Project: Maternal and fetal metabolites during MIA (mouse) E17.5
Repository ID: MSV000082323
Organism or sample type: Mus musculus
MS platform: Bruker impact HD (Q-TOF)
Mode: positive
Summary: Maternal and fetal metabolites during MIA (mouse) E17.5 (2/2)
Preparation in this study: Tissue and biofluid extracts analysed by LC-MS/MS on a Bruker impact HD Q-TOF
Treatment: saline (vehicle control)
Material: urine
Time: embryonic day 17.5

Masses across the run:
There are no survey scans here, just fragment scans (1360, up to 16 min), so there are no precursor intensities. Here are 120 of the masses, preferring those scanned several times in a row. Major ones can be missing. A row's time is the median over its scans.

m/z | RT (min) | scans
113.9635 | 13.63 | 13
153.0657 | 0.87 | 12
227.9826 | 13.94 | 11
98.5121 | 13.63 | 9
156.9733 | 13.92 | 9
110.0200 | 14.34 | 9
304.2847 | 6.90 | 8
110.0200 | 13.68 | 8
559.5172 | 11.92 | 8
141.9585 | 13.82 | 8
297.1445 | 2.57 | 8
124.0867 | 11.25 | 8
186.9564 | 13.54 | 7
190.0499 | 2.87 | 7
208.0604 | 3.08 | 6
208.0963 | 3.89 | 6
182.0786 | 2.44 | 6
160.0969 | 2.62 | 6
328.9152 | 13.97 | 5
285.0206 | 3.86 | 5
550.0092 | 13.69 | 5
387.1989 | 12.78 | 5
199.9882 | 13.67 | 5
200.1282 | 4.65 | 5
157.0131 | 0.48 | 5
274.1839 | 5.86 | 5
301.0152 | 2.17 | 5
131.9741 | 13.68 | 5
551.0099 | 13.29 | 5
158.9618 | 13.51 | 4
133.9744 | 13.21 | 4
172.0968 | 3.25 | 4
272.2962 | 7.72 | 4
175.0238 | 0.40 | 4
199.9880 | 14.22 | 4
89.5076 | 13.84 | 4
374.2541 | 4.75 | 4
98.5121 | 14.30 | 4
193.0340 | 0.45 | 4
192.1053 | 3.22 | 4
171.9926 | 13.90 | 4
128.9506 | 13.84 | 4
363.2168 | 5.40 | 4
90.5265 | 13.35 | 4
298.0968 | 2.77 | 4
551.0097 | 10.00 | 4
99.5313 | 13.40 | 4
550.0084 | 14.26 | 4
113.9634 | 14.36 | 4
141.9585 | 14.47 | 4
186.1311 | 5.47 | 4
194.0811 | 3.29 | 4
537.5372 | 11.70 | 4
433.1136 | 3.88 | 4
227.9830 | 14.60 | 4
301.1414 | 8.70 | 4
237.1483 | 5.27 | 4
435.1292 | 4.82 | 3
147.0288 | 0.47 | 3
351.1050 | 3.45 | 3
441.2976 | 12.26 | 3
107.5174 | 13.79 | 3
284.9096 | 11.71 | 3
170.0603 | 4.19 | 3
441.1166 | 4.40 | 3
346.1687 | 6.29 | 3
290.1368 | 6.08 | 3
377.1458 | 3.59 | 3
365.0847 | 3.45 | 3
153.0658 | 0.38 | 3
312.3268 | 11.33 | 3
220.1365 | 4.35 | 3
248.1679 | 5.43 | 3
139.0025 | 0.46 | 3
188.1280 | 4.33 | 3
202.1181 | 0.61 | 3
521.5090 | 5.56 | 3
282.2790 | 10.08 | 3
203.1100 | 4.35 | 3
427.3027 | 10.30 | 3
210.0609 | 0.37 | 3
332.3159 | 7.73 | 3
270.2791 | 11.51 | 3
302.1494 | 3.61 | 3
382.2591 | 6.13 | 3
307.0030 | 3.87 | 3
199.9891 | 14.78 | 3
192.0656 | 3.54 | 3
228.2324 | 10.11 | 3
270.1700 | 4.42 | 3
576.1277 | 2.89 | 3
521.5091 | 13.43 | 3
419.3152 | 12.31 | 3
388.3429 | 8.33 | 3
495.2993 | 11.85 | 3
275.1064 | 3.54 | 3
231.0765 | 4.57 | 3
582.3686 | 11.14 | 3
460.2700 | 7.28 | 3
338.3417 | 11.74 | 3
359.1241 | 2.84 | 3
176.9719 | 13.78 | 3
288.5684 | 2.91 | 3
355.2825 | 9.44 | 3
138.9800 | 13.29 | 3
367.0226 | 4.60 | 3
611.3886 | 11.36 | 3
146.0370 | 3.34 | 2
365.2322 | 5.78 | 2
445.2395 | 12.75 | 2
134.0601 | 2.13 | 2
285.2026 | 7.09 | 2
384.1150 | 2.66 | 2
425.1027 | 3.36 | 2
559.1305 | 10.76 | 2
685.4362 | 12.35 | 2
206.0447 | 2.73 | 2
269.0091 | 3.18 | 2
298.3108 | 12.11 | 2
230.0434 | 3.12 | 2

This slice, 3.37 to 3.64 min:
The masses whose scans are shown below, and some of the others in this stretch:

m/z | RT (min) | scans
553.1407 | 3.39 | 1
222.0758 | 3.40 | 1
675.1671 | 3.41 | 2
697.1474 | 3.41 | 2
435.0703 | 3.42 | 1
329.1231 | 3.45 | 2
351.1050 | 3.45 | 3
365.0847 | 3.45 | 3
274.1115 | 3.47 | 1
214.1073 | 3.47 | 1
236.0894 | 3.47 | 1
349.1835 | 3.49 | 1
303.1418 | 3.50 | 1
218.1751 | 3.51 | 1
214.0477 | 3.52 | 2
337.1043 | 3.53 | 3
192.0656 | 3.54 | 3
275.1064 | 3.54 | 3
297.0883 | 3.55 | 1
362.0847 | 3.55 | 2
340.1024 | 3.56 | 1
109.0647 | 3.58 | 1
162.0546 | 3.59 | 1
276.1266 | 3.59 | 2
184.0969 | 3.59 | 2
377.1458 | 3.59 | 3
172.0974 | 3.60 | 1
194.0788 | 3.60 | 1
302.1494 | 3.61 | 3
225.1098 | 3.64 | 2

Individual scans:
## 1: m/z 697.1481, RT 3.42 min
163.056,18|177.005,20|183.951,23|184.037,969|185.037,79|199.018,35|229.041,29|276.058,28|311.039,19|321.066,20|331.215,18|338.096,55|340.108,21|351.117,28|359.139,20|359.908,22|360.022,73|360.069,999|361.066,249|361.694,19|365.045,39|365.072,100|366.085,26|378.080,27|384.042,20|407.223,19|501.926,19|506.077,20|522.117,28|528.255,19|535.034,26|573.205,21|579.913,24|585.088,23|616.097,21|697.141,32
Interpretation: Best ion formula, uncertain: C30H30N2NaO16+. Estimated probability 0.87. Likely class: Organooxygen compounds.
Peak assignments: 184.037 C9H7NNaO2+ | 360.022 C12H10NO12+ | 697.141 precursor

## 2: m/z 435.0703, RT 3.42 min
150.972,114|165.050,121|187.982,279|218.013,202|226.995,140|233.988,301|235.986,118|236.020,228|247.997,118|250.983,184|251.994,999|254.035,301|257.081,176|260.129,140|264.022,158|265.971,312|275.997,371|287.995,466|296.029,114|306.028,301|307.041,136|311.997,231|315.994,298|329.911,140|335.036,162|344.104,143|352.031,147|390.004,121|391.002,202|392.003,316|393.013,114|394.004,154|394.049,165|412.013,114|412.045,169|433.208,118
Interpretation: Candidate ion formulas, none certain: C10H21N4O11P2+, score 0.09. Neutral losses: C5H7NO3 to 306.028.

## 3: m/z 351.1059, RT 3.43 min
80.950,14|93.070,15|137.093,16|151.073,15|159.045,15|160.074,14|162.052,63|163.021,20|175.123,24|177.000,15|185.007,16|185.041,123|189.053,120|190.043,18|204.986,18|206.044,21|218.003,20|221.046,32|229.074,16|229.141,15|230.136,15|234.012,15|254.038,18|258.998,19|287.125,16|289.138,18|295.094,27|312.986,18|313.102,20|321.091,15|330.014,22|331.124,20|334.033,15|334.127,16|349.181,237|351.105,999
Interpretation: Best ion formula, uncertain: C15H20NaO8+. Estimated probability 0.58. Likely class: Organooxygen compounds.
Peak assignments: 93.070 C7H9+ | 137.093 C7H14NaO+ | 151.073 C7H12NaO2+ | 159.045 C10H7O2+ | 163.021 C3H8NaO6+ | 185.007 C7H5O6+ | 185.041 C6H10NaO5+ | 189.053 C9H10NaO3+ | 221.046 C11H9O5+ | 351.105 precursor

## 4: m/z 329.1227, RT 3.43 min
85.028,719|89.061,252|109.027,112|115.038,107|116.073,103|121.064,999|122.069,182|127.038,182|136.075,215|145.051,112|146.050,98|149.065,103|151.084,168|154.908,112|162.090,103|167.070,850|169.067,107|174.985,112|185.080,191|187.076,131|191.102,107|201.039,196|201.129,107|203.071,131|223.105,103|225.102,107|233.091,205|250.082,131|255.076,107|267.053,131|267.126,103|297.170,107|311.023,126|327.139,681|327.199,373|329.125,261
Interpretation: Likely formula C15H20O8 ([M+H]+, ion C15H21O8+). Estimated probability 0.80.
Peak assignments: 85.028 C4H5O2+ | 89.061 C4H9O2+ | 115.038 C5H7O3+ | 121.064 C8H9O+ | 145.051 C6H9O4+ | 167.070 C9H11O3+ | 185.080 C9H13O4+ | 187.076 C12H11O2+ | 201.039 C8H9O6+ | 203.071 C12H11O3+ | 329.125 precursor
Candidates, with the chance of each: aucubin, OCC1=CC(O)C2C=COC(OC3OC(CO)C(O)C(O)C3O)C12 as [M+H-H2O]+, p=0.19 | Paeonoside, COc1ccc(C(C)=O)c(OC2OC(CO)C(O)C(O)C2O)c1 as [M+H]+, p=0.08 | not listed, p=0.73

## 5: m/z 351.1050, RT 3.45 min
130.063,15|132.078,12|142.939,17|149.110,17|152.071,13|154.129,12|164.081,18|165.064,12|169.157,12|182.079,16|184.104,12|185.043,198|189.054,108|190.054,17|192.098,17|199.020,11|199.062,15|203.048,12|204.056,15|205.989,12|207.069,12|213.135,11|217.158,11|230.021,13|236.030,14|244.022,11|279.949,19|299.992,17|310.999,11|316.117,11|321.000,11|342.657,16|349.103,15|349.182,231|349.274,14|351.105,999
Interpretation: Elutes with scan 4, and together they fit one molecule, C15H20O8, as [M+H]+ there and [M+Na]+ here. That would make the ion C15H20NaO8+.
Peak assignments: 185.043 C6H10NaO5+ | 189.054 C11H9O3+ | 199.020 C6H8NaO6+ | 351.105 precursor

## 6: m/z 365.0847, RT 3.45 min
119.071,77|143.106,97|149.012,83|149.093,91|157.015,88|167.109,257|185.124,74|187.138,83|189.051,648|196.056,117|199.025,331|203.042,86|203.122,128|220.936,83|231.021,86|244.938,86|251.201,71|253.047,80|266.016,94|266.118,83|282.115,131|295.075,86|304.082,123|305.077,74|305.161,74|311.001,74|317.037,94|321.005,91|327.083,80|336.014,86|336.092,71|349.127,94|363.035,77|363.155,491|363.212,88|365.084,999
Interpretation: Best ion formula, uncertain: C15H18NaO9+.

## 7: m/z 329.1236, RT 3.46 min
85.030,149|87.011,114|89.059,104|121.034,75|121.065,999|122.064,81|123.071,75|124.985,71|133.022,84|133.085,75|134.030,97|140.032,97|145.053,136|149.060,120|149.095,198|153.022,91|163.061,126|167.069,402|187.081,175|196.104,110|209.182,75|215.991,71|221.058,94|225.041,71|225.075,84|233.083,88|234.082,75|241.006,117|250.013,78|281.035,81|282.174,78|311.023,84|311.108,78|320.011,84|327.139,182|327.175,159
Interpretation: Likely formula C15H20O8 ([M+H]+, ion C15H21O8+). Estimated probability 0.80.
Peak assignments: 89.059 C4H9O2+ | 121.065 C8H9O+ | 133.085 C6H13O3+ | 149.060 C9H9O2+ | 163.061 C6H11O5+ | 167.069 C9H11O3+ | 225.075 C11H13O5+
Candidates for C15H22O9 [M+H-H2O]+, with the chance of each: aucubin, OCC1=CC(O)C2C=COC(OC3OC(CO)C(O)C(O)C3O)C12, p=0.10 | not listed, p=0.90

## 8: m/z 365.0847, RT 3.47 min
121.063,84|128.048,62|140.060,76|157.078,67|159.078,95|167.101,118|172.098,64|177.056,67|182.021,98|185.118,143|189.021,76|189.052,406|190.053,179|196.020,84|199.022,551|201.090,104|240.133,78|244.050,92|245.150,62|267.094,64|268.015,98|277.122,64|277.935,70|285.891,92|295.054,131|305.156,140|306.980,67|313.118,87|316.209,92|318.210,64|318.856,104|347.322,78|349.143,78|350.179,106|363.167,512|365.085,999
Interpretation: Best ion formula, uncertain: C15H18NaO9+.

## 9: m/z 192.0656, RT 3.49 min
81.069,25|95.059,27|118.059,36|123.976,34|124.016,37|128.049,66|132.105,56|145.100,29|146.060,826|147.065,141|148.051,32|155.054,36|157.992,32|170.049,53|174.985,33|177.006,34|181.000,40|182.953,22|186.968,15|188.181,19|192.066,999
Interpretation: [M+H]+ of C10H9NO3, probably (2-oxo-2,3-dihydro-1H-indol-3-yl)acetic acid, O=C(O)CC1C(O)=Nc2ccccc21. Estimated probability 0.73. Likely class: Indoles and derivatives. A better scan would help confirm this.
Peak assignments: 128.049 C9H6N+ (loss of CH2O2 + H2O) | 146.060 C9H8NO+ (loss of CH2O2) | 192.066 precursor
Candidates for C10H9NO3 [M+H]+, with the chance of each: (2-oxo-2,3-dihydro-1H-indol-3-yl)acetic acid, O=C(O)CC1C(O)=Nc2ccccc21, p=0.73 | 4-hydroxy-1,2-dihydroquinoline-2-carboxylic acid, O=C(O)C1C=C(O)c2ccccc2N1, p=0.03 | not listed, p=0.24

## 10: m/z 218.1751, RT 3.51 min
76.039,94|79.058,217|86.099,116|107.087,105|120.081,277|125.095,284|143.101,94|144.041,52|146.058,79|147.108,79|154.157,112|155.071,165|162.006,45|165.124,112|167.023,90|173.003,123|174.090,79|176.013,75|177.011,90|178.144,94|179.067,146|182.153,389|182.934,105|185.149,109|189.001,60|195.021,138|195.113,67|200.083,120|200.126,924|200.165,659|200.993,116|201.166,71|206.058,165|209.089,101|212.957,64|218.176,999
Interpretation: Likely formula C11H23NO3 ([M+H]+, ion C11H24NO3+).

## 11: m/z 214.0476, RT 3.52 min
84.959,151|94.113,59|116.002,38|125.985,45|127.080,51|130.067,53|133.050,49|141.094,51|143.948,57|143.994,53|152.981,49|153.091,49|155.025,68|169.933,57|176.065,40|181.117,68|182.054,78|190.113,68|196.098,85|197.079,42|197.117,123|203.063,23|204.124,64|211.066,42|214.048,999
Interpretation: Comes out with scan 9, and the two masses fit one molecule, C10H9NO3, as [M+H]+ there and [M+Na]+ here. That would make the ion C10H9NNaO3+.

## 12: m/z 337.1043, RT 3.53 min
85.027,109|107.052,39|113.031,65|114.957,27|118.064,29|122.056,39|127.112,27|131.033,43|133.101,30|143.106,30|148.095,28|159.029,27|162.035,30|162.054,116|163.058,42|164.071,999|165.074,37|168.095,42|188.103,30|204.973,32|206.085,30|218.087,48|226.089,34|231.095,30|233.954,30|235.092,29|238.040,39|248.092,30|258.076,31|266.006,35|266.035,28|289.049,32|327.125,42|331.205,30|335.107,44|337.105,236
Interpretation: Best ion formula, uncertain: C18H18NaO5+. Another ion of the same compound would help confirm this. Some main peaks are unassigned, so the spectrum may be mixed.

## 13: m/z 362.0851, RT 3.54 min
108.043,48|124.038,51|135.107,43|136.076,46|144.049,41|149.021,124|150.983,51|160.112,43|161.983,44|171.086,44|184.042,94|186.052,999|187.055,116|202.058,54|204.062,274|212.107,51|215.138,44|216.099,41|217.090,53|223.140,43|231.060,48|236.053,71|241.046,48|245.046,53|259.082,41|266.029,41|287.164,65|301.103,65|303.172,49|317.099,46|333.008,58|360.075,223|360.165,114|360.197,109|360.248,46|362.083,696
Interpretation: Likely formula C15H17NO8 ([M+Na]+, ion C15H17NNaO8+). Estimated probability 0.72. Likely class: Organooxygen compounds. A better scan would help confirm this.
Peak assignments: 108.043 C4H7NNaO+ | 124.038 C6H6NO2+ | 136.076 C8H10NO+ | 149.021 C6H6NaO3+ | 160.112 C11H14N+ | 186.052 C9H9NNaO2+ | 204.062 C9H11NNaO3+ | 216.099 C11H15NNaO2+ | 241.046 C12H10NaO4+ | 245.046 C13H9O5+ | 259.082 C11H15O7+ | 362.083 precursor

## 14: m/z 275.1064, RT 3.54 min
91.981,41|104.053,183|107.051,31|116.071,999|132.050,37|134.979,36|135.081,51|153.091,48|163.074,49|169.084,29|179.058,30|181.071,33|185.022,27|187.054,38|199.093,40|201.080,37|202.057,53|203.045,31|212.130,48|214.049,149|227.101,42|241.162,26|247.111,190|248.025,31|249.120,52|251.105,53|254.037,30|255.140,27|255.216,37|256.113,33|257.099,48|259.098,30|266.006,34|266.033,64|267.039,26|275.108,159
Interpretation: Best ion formula, uncertain: C11H19N2O4S+. Estimated probability 0.60. Likely class: Carboxylic acids and derivatives.
Peak assignments: 91.981 CH2NO2S+ | 104.053 C4H10NS+ | 116.071 C5H10NO2+ | 135.081 C9H11O+ | 153.091 C9H13O2+ | 163.074 C10H11O2+ | 247.111 C10H19N2O3S+ (loss of CO) | 275.108 precursor
Candidates for C11H18N2O4S [M+H]+, with the chance of each: CC(NC(=O)CCS)C(=O)N1CCCC1C(=O)O, p=0.08 | CSCCC(NC=O)C(=O)N1CCCC1C(=O)O (in silico), p=0.03 | not listed, p=0.89

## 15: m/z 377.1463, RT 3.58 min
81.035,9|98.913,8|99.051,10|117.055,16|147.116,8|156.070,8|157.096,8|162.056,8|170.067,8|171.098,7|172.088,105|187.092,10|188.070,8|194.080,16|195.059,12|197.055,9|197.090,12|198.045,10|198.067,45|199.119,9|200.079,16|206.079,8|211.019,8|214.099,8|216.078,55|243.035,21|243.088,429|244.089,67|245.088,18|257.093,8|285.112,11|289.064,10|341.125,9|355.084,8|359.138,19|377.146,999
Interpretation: Tentatively Riboflavin, Cc1cc2nc3c(=O)[nH]c(=O)nc-3n(CC(O)C(O)C(O)CO)c2cc1C (C17H20N4O6, [M+H]+). Estimated probability 0.60. Likely class: Pteridines and derivatives.
Peak assignments: 198.067 C11H8N3O+ | 216.078 C11H10N3O2+ | 243.035 C7H7N4O6+ | 245.088 C8H13N4O5+ | 359.138 C17H19N4O5+ (loss of H2O) | 377.146 precursor
Candidates for C17H20N4O6 [M+H]+, with the chance of each: Riboflavin, Cc1cc2nc3c(=O)[nH]c(=O)nc-3n(CC(O)C(O)C(O)CO)c2cc1C, p=0.60 | not listed, p=0.40

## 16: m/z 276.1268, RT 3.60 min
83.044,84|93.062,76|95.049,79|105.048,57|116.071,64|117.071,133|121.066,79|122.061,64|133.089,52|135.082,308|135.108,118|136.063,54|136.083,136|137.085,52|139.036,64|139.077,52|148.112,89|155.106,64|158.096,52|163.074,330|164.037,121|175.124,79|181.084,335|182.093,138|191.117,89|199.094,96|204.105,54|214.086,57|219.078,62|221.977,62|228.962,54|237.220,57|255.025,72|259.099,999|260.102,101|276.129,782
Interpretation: Likely formula C12H18O4S ([M+NH4]+, ion C12H22NO4S+). A better scan would help confirm this. Estimated probability 0.87.
Peak assignments: 95.049 C6H7O+ | 117.071 C9H9+ | 121.066 C8H9O+ | 155.106 C9H15O2+ | 158.096 C11H12N+ | 164.037 C5H10NO3S+ | 204.105 C9H18NO2S+ (loss of C3H4O2) | 259.099 C12H19O4S+ (loss of NH3) | 276.129 precursor

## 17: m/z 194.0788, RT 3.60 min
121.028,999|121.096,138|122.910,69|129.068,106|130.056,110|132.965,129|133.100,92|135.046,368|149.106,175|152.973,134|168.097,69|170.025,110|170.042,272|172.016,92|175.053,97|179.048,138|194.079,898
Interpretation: Best ion formula, uncertain: C8H13NNaO3+. Another ion of the same compound would help confirm this.

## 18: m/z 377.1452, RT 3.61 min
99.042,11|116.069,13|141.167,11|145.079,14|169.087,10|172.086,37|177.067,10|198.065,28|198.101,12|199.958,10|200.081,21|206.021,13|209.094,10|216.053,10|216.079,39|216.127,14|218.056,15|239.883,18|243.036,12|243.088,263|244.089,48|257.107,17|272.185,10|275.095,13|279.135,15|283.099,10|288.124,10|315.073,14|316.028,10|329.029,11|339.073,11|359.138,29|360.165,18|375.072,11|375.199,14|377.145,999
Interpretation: [M+H]+ of C17H20N4O6, probably Riboflavin, Cc1cc2nc3c(=O)[nH]c(=O)nc-3n(CC(O)C(O)C(O)CO)c2cc1C. Estimated probability 0.72.
Peak assignments: 172.086 C10H10N3+ | 198.065 C11H8N3O+ | 200.081 C11H10N3O+ | 216.079 C16H10N+ | 218.056 C10H8N3O3+ | 243.036 C7H7N4O6+ | 275.095 C16H11N4O+ | 279.135 C14H19N2O4+ (loss of C3H2N2O2) | 315.073 C14H11N4O5+ | 377.145 precursor
Candidates for C17H20N4O6 [M+H]+, with the chance of each: Riboflavin, Cc1cc2nc3c(=O)[nH]c(=O)nc-3n(CC(O)C(O)C(O)CO)c2cc1C, p=0.72 | Cc1cc2nc(-c3nnco3)c(=O)n(CC(O)C(O)C(O)CO)c2cc1C, p=0.07 | Cc1cc2nc3[nH]c(=O)n(CC(O)C(O)C(O)CO)c(=O)c3nc2cc1C, p=0.07 | Cc1cccc2c1nc1c(=O)n(C)c(=O)nc-1n2CC(O)C(O)C(O)CO, p=0.04 | not listed, p=0.10

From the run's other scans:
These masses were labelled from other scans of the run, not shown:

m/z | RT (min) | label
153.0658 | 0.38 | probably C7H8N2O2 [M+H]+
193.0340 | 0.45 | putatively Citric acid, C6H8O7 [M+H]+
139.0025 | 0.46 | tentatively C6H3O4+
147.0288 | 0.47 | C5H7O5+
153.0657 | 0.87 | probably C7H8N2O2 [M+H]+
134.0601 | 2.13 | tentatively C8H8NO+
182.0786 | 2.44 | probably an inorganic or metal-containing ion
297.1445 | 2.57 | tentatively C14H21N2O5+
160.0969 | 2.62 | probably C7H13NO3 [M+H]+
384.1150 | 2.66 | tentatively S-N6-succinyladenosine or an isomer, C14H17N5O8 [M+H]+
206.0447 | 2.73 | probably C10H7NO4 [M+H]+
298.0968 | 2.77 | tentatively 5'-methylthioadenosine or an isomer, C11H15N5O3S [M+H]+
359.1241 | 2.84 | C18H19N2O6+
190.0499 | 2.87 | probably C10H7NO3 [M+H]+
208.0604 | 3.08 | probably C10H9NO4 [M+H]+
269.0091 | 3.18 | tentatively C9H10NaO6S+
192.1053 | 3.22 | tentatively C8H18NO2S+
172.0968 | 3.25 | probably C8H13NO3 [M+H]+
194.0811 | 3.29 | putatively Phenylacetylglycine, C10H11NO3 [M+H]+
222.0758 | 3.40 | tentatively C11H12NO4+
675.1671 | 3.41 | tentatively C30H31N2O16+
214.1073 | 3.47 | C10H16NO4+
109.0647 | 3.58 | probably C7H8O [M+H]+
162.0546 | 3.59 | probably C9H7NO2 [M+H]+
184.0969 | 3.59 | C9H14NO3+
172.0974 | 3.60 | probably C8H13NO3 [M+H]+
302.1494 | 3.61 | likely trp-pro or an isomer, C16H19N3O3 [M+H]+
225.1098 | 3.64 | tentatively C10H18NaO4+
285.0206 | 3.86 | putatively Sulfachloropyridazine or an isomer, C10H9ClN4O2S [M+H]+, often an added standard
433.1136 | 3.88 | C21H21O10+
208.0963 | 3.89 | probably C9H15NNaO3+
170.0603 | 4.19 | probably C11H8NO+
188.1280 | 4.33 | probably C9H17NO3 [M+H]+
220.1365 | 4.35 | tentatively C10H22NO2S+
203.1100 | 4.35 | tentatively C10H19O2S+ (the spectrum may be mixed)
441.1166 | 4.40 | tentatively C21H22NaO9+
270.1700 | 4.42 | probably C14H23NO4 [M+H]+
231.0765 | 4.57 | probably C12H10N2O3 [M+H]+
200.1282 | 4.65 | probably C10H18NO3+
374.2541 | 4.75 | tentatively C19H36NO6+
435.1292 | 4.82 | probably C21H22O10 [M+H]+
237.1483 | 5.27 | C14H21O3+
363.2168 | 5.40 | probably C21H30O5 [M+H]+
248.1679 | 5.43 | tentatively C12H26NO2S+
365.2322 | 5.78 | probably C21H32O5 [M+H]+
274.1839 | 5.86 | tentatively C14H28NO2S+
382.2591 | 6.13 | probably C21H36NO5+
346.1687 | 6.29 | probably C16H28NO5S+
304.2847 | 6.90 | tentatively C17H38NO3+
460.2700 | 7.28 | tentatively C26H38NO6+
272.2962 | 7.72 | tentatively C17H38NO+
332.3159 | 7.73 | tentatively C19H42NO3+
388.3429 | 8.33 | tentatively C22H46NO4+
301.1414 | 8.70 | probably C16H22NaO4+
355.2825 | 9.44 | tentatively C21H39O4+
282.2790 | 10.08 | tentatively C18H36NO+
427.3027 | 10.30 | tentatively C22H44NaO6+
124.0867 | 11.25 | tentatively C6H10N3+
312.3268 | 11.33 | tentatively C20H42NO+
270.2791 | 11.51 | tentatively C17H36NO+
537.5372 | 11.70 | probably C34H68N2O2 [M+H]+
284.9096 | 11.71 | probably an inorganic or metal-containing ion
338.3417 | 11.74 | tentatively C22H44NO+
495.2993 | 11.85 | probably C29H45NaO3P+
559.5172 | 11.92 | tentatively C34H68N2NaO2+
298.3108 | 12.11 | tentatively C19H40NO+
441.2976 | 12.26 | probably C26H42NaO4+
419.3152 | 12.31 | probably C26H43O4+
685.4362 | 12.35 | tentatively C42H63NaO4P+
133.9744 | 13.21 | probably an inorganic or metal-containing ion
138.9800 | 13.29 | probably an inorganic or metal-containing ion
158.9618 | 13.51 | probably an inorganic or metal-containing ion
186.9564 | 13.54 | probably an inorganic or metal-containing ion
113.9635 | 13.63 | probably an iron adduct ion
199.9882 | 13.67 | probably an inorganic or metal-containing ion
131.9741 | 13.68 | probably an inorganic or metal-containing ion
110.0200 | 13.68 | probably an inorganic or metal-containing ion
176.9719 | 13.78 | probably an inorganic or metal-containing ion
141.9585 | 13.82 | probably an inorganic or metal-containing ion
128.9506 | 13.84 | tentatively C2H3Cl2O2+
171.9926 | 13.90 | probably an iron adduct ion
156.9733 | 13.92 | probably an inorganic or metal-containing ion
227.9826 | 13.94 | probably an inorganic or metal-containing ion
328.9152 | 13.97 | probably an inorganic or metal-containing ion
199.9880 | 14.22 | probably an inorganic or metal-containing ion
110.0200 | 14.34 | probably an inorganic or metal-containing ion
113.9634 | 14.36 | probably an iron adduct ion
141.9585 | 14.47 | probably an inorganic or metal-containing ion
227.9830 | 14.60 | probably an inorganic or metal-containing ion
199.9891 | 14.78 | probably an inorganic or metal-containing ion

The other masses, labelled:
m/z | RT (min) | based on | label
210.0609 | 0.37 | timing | probably [M+NH4]+ of the molecule that gives 193.0340 (putatively Citric acid)
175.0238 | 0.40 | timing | probably [M+H-H2O]+ of the molecule that gives 193.0340 (putatively Citric acid)
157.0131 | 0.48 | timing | probably [M+H-2H2O]+ of the molecule that gives 193.0340 (putatively Citric acid)
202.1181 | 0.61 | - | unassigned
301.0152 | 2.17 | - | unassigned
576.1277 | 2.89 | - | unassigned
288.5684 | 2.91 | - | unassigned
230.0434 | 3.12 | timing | probably [M+Na]+ of the molecule that gives 208.0604 (C10H9NO4)
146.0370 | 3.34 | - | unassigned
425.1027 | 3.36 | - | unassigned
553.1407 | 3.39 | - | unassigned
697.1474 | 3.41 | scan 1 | tentatively C30H30N2NaO16+
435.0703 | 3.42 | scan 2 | unassigned
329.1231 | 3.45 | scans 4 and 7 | probably C15H20O8 [M+H]+
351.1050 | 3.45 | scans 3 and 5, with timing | probably [M+Na]+ of the molecule that gives 329.1231 (C15H20O8)
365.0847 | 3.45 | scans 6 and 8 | tentatively C15H18NaO9+
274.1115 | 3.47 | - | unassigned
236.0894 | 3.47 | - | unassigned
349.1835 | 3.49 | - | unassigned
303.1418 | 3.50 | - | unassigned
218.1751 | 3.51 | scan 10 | probably C11H23NO3 [M+H]+
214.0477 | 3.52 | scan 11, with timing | probably [M+Na]+ of the molecule that gives 192.0656 (likely (2-oxo-2,3-dihydro-1H-indol-3-yl)acetic acid)
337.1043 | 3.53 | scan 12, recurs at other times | tentatively C18H18NaO5+ (the spectrum may be mixed) (perhaps background, or a peak's tail)
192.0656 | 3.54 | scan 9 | likely (2-oxo-2,3-dihydro-1H-indol-3-yl)acetic acid, C10H9NO3 [M+H]+
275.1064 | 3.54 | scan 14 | tentatively C11H19N2O4S+
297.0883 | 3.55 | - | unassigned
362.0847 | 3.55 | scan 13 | probably C15H17NO8 [M+Na]+
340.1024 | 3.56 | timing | probably [M+H]+ of the molecule that gives 362.0847 (C15H17NO8)
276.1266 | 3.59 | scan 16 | probably C12H18O4S [M+NH4]+
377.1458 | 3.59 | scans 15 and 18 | likely Riboflavin, C17H20N4O6 [M+H]+
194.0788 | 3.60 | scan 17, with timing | probably [M+Na]+ of the molecule that gives 172.0974 (C8H13NO3)
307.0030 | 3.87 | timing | probably [M+Na]+ of the molecule that gives 285.0206 (putatively Sulfachloropyridazine or an isomer), often an added standard
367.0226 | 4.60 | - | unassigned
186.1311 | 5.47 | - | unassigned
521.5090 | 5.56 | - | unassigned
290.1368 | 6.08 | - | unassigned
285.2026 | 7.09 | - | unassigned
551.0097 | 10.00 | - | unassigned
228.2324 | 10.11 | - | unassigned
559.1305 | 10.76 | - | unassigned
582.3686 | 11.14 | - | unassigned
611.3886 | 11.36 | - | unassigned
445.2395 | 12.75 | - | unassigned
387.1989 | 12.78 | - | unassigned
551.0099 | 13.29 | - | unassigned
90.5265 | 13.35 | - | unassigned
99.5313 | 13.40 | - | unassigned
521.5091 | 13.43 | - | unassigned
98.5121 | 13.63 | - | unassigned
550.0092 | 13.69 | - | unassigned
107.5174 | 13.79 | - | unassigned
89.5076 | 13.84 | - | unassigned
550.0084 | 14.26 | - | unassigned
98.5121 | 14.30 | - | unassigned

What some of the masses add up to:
- At 0.45 min, 4 masses probably come from one molecule, putatively Citric acid (C6H8O7): 193.0340 [M+H]+, 210.0609 [M+NH4]+, 175.0238 [M+H-H2O]+ and 157.0131 [M+H-2H2O]+.
- At 3.08 min, 2 masses probably come from one molecule, C10H9NO4: 208.0604 [M+H]+ and 230.0434 [M+Na]+.
- At 3.45 min, 2 masses probably come from one molecule, C15H20O8: 329.1231 [M+H]+ and 351.1050 [M+Na]+.
- At 3.54 min, 2 masses probably come from one molecule, likely (2-oxo-2,3-dihydro-1H-indol-3-yl)acetic acid (C10H9NO3): 192.0656 [M+H]+ and 214.0477 [M+Na]+.
- At 3.55 min, 2 masses probably come from one molecule, C15H17NO8: 362.0847 [M+Na]+ and 340.1024 [M+H]+.
- At 3.60 min, 2 masses probably come from one molecule, C8H13NO3: 172.0974 [M+H]+ and 194.0788 [M+Na]+.
- At 3.86 min, 2 masses probably come from one molecule, putatively Sulfachloropyridazine or an isomer (C10H9ClN4O2S), often an added standard: 285.0206 [M+H]+ and 307.0030 [M+Na]+.